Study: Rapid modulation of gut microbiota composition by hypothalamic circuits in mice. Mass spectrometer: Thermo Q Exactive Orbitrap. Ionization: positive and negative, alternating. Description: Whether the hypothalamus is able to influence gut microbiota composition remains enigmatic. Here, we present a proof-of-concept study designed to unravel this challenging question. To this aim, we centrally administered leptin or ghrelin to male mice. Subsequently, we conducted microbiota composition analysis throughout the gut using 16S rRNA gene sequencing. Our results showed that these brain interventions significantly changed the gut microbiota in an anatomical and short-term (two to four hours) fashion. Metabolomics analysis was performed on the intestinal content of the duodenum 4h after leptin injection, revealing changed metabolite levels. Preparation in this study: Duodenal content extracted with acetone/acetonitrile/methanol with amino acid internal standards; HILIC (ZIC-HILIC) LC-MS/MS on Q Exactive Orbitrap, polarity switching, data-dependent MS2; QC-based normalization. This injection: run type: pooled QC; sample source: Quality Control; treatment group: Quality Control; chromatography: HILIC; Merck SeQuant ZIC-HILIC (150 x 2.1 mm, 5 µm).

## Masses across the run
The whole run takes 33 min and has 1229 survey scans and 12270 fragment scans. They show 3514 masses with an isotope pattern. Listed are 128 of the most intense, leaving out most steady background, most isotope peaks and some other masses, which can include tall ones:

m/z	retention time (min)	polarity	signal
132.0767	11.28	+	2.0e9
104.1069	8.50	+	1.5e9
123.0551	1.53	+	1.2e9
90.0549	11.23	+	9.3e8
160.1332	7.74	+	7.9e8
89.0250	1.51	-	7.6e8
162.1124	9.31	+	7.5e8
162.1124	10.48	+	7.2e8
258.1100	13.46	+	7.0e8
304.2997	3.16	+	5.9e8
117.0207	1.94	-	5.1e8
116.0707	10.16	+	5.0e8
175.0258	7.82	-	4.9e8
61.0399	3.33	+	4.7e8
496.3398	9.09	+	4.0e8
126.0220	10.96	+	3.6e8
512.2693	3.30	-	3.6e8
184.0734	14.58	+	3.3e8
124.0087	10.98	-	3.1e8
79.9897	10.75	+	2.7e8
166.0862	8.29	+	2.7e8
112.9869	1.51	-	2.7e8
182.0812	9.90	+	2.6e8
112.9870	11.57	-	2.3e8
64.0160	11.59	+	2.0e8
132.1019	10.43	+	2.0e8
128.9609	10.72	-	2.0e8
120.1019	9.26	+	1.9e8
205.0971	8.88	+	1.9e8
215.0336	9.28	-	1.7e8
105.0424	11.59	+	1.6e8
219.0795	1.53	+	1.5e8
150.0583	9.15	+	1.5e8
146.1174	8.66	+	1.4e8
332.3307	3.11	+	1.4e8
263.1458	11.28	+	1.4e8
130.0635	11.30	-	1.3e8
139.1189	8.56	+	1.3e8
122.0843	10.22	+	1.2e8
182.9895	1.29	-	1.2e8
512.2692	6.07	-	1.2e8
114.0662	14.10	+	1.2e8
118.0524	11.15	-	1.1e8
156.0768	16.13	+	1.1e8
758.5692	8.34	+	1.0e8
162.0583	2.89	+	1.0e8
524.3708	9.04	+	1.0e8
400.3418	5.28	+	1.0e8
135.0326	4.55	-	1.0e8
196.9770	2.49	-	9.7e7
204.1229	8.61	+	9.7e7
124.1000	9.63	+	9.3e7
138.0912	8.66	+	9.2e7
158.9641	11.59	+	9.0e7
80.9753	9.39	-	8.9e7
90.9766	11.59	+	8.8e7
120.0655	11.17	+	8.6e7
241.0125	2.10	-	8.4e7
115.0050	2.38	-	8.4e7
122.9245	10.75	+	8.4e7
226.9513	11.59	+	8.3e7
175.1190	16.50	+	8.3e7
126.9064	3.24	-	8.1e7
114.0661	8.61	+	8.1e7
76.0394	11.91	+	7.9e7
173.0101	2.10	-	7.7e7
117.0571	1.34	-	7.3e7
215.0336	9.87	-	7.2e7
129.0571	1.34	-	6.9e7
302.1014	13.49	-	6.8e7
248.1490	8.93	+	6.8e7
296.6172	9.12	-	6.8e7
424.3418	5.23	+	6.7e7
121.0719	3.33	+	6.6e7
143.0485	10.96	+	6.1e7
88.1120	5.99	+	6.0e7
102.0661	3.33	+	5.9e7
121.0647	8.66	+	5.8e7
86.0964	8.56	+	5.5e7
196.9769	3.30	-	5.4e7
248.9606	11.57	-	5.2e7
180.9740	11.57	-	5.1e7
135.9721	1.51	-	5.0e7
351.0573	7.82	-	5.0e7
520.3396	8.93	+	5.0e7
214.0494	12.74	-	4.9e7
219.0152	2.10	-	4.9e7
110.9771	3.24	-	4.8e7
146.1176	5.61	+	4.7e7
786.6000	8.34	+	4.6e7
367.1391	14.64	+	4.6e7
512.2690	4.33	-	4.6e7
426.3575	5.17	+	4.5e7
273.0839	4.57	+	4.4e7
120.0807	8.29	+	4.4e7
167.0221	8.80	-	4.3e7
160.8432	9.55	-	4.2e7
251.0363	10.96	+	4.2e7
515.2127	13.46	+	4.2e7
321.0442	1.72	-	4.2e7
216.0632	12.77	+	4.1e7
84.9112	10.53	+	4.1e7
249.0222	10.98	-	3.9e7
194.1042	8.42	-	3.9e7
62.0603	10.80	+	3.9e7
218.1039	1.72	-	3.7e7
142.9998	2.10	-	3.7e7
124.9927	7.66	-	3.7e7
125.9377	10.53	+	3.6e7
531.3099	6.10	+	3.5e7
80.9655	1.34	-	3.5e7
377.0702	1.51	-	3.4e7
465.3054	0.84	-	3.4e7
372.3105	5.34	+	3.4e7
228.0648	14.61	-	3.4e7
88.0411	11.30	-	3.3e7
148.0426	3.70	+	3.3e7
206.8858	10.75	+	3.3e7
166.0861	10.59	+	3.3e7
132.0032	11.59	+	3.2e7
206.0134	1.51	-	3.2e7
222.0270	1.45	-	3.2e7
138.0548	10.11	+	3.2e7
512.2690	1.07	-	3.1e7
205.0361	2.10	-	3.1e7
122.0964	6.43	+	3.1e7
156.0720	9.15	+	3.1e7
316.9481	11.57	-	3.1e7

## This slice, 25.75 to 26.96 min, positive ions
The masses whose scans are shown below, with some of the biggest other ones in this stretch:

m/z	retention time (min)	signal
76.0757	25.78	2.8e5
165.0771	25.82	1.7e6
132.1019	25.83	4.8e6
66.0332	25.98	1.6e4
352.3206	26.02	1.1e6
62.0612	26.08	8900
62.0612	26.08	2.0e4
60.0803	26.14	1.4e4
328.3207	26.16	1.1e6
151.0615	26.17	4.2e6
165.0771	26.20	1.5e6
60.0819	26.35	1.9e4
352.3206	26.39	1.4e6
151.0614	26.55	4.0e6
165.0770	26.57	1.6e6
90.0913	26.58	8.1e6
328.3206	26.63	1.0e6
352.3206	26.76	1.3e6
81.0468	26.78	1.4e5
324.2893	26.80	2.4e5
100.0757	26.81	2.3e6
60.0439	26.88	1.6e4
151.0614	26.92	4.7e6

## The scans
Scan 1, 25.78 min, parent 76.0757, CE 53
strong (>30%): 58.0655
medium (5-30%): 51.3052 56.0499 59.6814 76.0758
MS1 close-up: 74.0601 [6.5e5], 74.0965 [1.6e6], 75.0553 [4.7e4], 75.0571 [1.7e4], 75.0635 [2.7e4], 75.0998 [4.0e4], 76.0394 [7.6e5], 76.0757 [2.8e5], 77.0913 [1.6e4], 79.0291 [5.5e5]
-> Likely N-Methylethanolamine, CNCCO (C3H9NO, [M+H]+). Estimated probability 0.74. The spectrum may be mixed.
Peak assignments: 58.0655 = C3H8N+; 76.0758 = C3H10NO+ precursor
Chance of each structure for C3H9NO [M+H]+: N-Methylethanolamine, CNCCO, p=0.74; Trimethylamine N-oxide, C[N+](C)(C)[O-], p=0.04; other, p=0.22

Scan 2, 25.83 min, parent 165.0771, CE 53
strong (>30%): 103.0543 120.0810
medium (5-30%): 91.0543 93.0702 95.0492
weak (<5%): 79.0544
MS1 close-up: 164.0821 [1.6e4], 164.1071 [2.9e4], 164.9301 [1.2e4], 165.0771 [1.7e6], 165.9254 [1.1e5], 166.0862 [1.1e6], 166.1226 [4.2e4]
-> Ion formula C7H9N4O+; adduct and structure open. This scan alone may not settle the call. Much of the strong signal is not assigned to this ion.

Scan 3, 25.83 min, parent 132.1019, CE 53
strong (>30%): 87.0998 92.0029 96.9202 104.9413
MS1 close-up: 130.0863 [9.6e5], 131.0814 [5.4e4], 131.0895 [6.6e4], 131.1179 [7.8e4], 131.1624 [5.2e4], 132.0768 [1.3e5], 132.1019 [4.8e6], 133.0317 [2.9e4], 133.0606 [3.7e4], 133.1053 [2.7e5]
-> Ion formula C6H14NO2+; adduct and structure open. Much of the strong signal is not assigned to this ion.

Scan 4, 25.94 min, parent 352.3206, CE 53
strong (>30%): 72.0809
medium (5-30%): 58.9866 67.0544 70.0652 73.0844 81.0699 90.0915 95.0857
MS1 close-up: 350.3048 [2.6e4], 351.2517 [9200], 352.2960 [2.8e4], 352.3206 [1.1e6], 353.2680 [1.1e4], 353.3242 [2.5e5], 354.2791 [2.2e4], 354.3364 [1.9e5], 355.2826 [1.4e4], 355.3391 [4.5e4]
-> Tentatively 2-(dimethylamino)ethyl (9Z,12Z)-octadeca-9,12-dienoate, CCCCCC=CCC=CCCCCCCCC(=O)OCCN(C)C or a related isomer (C22H41NO2, [M+H]+). Estimated probability 0.51.
Peak assignments: 67.0544 = C5H7+; 70.0652 = C4H8N+; 72.0809 = C4H10N+; 81.0699 = C6H9+; 90.0915 = C4H12NO+; 95.0857 = C7H11+
Chance of each structure for C22H41NO2 [M+H]+: 2-(dimethylamino)ethyl (9Z,12Z)-octadeca-9,12-dienoate, CCCCCC=CCC=CCCCCCCCC(=O)OCCN(C)C, p=0.27; CCCCCC=CCC=CCCCCCCCC(=O)OC(C)N(C)C (in silico), p=0.04; other, p=0.69

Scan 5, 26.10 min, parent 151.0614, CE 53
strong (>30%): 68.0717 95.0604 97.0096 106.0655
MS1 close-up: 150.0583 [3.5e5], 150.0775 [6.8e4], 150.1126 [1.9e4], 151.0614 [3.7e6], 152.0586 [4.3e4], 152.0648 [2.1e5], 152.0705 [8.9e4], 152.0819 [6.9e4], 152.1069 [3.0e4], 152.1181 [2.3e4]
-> Likely formula C6H6N4O ([M+H]+, ion C6H7N4O+). Much of the strong signal is not assigned to this ion.

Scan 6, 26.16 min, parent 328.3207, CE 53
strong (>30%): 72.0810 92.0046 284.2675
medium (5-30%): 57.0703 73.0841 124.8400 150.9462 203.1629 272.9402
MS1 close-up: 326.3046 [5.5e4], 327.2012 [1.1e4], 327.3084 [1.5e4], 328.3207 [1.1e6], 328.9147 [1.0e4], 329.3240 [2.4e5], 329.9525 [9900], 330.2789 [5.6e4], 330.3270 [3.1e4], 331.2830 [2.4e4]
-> Ion formula probably C20H42NO2+. Much of the strong signal is not assigned to this ion.

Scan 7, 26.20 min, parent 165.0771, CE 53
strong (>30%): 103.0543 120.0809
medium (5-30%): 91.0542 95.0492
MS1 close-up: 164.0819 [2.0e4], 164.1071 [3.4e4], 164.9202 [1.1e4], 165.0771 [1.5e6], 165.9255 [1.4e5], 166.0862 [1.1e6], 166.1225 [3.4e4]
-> Ion formula C7H9N4O+; adduct and structure open. This scan alone may not settle the call. Much of the strong signal is not assigned to this ion.

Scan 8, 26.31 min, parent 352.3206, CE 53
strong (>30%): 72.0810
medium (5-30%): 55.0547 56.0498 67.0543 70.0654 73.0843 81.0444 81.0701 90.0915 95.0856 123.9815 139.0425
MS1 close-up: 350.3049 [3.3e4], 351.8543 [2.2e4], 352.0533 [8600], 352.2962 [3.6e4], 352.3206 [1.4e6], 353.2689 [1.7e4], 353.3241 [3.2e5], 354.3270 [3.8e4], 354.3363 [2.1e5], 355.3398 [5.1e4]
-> Tentatively 2-(dimethylamino)ethyl (9Z,12Z)-octadeca-9,12-dienoate, CCCCCC=CCC=CCCCCCCCC(=O)OCCN(C)C or a related isomer (C22H41NO2, [M+H]+). Estimated probability 0.53.
Peak assignments: 55.0547 = C4H7+; 56.0498 = C3H6N+; 67.0543 = C5H7+; 70.0654 = C4H8N+; 72.0810 = C4H10N+; 81.0701 = C6H9+; 90.0915 = C4H12NO+; 95.0856 = C7H11+

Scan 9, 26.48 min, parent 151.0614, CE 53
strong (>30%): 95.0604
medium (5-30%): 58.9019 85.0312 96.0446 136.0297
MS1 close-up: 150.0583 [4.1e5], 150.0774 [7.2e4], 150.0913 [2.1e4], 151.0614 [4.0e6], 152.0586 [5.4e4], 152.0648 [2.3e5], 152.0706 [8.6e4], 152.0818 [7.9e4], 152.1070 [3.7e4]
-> Likely formula C6H6N4O ([M+H]+, ion C6H7N4O+). Estimated probability 0.71.
Peak assignments: 95.0604 = C5H7N2+; 96.0446 = C5H6NO+
Chance of each structure for C6H6N4O [M+H]+: 5-methyl-[1,2,3,4]tetrazolo[1,5-a]pyridin-7-ol, Cc1cc(O)cc2nnnn12, p=0.07; Nc1cc2n[nH]nc2cc1O (in silico), p=0.03; other, p=0.90

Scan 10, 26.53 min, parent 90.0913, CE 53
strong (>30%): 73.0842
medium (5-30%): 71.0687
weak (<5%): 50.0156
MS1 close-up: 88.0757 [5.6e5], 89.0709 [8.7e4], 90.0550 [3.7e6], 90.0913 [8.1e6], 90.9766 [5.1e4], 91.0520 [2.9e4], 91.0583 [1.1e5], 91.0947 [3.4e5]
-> Ion formula C4H12NO+; adduct and structure open. Much of the strong signal is not assigned to this ion.

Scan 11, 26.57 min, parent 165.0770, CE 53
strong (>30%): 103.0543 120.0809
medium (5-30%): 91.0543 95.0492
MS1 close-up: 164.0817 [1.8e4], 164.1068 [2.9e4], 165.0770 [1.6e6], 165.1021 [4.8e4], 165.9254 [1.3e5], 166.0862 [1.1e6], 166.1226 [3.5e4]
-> Ion formula C7H9N4O+; adduct and structure open. This scan alone may not settle the call. Much of the strong signal is not assigned to this ion.

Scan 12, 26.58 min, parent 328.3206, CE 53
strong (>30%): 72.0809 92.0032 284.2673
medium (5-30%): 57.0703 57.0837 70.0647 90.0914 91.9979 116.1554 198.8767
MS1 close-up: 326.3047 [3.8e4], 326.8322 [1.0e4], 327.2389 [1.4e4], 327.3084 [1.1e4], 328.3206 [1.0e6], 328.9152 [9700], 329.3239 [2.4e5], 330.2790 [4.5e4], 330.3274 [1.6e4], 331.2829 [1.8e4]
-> Likely formula C20H41NO2 ([M+H]+, ion C20H42NO2+). Estimated probability 0.93.
Peak assignments: 57.0703 = C4H9+; 70.0647 = C4H8N+; 72.0809 = C4H10N+; 90.0914 = C4H12NO+
Chance of each structure for C20H41NO2 [M+H]+: 1-(dimethylamino)ethyl hexadecanoate, CCCCCCCCCCCCCCCC(=O)OC(C)N(C)C, p=0.10; N-ethyl-N-(2-hydroxyethyl)hexadecanamide, CCCCCCCCCCCCCCCC(=O)N(CC)CCO, p=0.05; other, p=0.85

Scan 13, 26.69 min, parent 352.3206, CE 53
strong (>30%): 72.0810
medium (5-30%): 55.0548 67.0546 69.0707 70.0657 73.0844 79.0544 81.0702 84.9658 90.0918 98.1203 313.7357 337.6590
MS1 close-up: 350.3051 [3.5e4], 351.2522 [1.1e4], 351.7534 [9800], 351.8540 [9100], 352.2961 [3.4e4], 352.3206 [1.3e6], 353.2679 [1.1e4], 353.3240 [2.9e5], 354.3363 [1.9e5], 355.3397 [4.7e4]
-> Tentatively 2-(dimethylamino)ethyl (9Z,12Z)-octadeca-9,12-dienoate, CCCCCC=CCC=CCCCCCCCC(=O)OCCN(C)C or a related isomer (C22H41NO2, [M+H]+). Estimated probability 0.53.
Peak assignments: 55.0548 = C4H7+; 67.0546 = C5H7+; 69.0707 = C5H9+; 70.0657 = C4H8N+; 72.0810 = C4H10N+; 79.0544 = C6H7+; 81.0702 = C6H9+; 90.0918 = C4H12NO+

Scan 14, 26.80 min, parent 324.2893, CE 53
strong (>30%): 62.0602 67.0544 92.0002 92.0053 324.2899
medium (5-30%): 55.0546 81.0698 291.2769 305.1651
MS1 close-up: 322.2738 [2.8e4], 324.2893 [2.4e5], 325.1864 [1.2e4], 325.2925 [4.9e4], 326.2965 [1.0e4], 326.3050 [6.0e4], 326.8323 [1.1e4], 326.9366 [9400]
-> [M+H]+ of NAE 18:2, C20H37NO2 (rule-based lipid annotation).
Peak assignments: 55.0546 = C4H7+; 62.0602 = C2H8NO+; 67.0544 = C5H7+; 81.0698 = C6H9+; 324.2899 = C20H38NO2+ precursor

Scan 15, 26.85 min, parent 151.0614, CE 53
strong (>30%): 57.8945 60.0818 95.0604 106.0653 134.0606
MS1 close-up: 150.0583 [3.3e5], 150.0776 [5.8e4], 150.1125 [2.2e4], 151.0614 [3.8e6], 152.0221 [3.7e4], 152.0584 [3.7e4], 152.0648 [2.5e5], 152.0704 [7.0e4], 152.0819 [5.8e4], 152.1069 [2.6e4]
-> Ion formula probably C6H7N4O+. Much of the strong signal is not assigned to this ion.

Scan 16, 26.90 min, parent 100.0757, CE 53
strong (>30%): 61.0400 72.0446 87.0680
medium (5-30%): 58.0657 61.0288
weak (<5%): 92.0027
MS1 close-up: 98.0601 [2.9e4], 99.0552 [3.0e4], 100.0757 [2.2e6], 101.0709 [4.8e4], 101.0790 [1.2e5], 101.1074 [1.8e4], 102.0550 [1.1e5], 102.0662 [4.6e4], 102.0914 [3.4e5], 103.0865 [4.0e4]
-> Ion formula C5H10NO+; adduct and structure open. Estimated probability 0.90.
Peak assignments: 58.0657 = C3H8N+; 72.0446 = C3H6NO+

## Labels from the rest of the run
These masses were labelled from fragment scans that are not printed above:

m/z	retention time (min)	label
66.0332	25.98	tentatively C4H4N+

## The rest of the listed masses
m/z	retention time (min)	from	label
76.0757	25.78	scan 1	likely N-Methylethanolamine, C3H9NO [M+H]+ (the spectrum may be mixed)
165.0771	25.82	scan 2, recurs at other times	probably C7H9N4O+ (the spectrum may be mixed) (perhaps background, or a peak's tail)
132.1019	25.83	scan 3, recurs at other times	probably C6H14NO2+ (the spectrum may be mixed) (perhaps background, or a peak's tail)
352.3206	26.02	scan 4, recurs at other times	tentatively 2-(dimethylamino)ethyl (9Z,12Z)-octadeca-9,12-dienoate or an isomer, C22H41NO2 [M+H]+ (perhaps background, or a peak's tail)
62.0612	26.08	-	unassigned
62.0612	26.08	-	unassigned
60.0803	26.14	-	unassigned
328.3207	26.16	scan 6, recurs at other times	tentatively C20H42NO2+ (the spectrum may be mixed) (perhaps background, or a peak's tail)
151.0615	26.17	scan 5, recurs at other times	probably C6H6N4O [M+H]+ (the spectrum may be mixed) (perhaps background, or a peak's tail)
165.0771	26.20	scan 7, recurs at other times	probably C7H9N4O+ (the spectrum may be mixed) (perhaps background, or a peak's tail)
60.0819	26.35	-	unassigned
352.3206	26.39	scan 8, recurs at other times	tentatively 2-(dimethylamino)ethyl (9Z,12Z)-octadeca-9,12-dienoate or an isomer, C22H41NO2 [M+H]+ (perhaps background, or a peak's tail)
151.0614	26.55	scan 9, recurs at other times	probably C6H6N4O [M+H]+ (perhaps background, or a peak's tail)
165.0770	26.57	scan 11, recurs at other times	probably C7H9N4O+ (the spectrum may be mixed) (perhaps background, or a peak's tail)
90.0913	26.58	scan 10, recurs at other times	probably C4H12NO+ (the spectrum may be mixed) (perhaps background, or a peak's tail)
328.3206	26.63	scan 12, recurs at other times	probably C20H41NO2 [M+H]+ (perhaps background, or a peak's tail)
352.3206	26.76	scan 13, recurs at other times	tentatively 2-(dimethylamino)ethyl (9Z,12Z)-octadeca-9,12-dienoate or an isomer, C22H41NO2 [M+H]+ (perhaps background, or a peak's tail)
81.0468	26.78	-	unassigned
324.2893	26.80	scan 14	NAE 18:2, C20H37NO2 [M+H]+
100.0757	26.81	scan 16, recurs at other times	C5H10NO+ (perhaps background, or a peak's tail)
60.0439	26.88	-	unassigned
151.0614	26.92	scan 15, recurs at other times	tentatively C6H7N4O+ (the spectrum may be mixed) (perhaps background, or a peak's tail)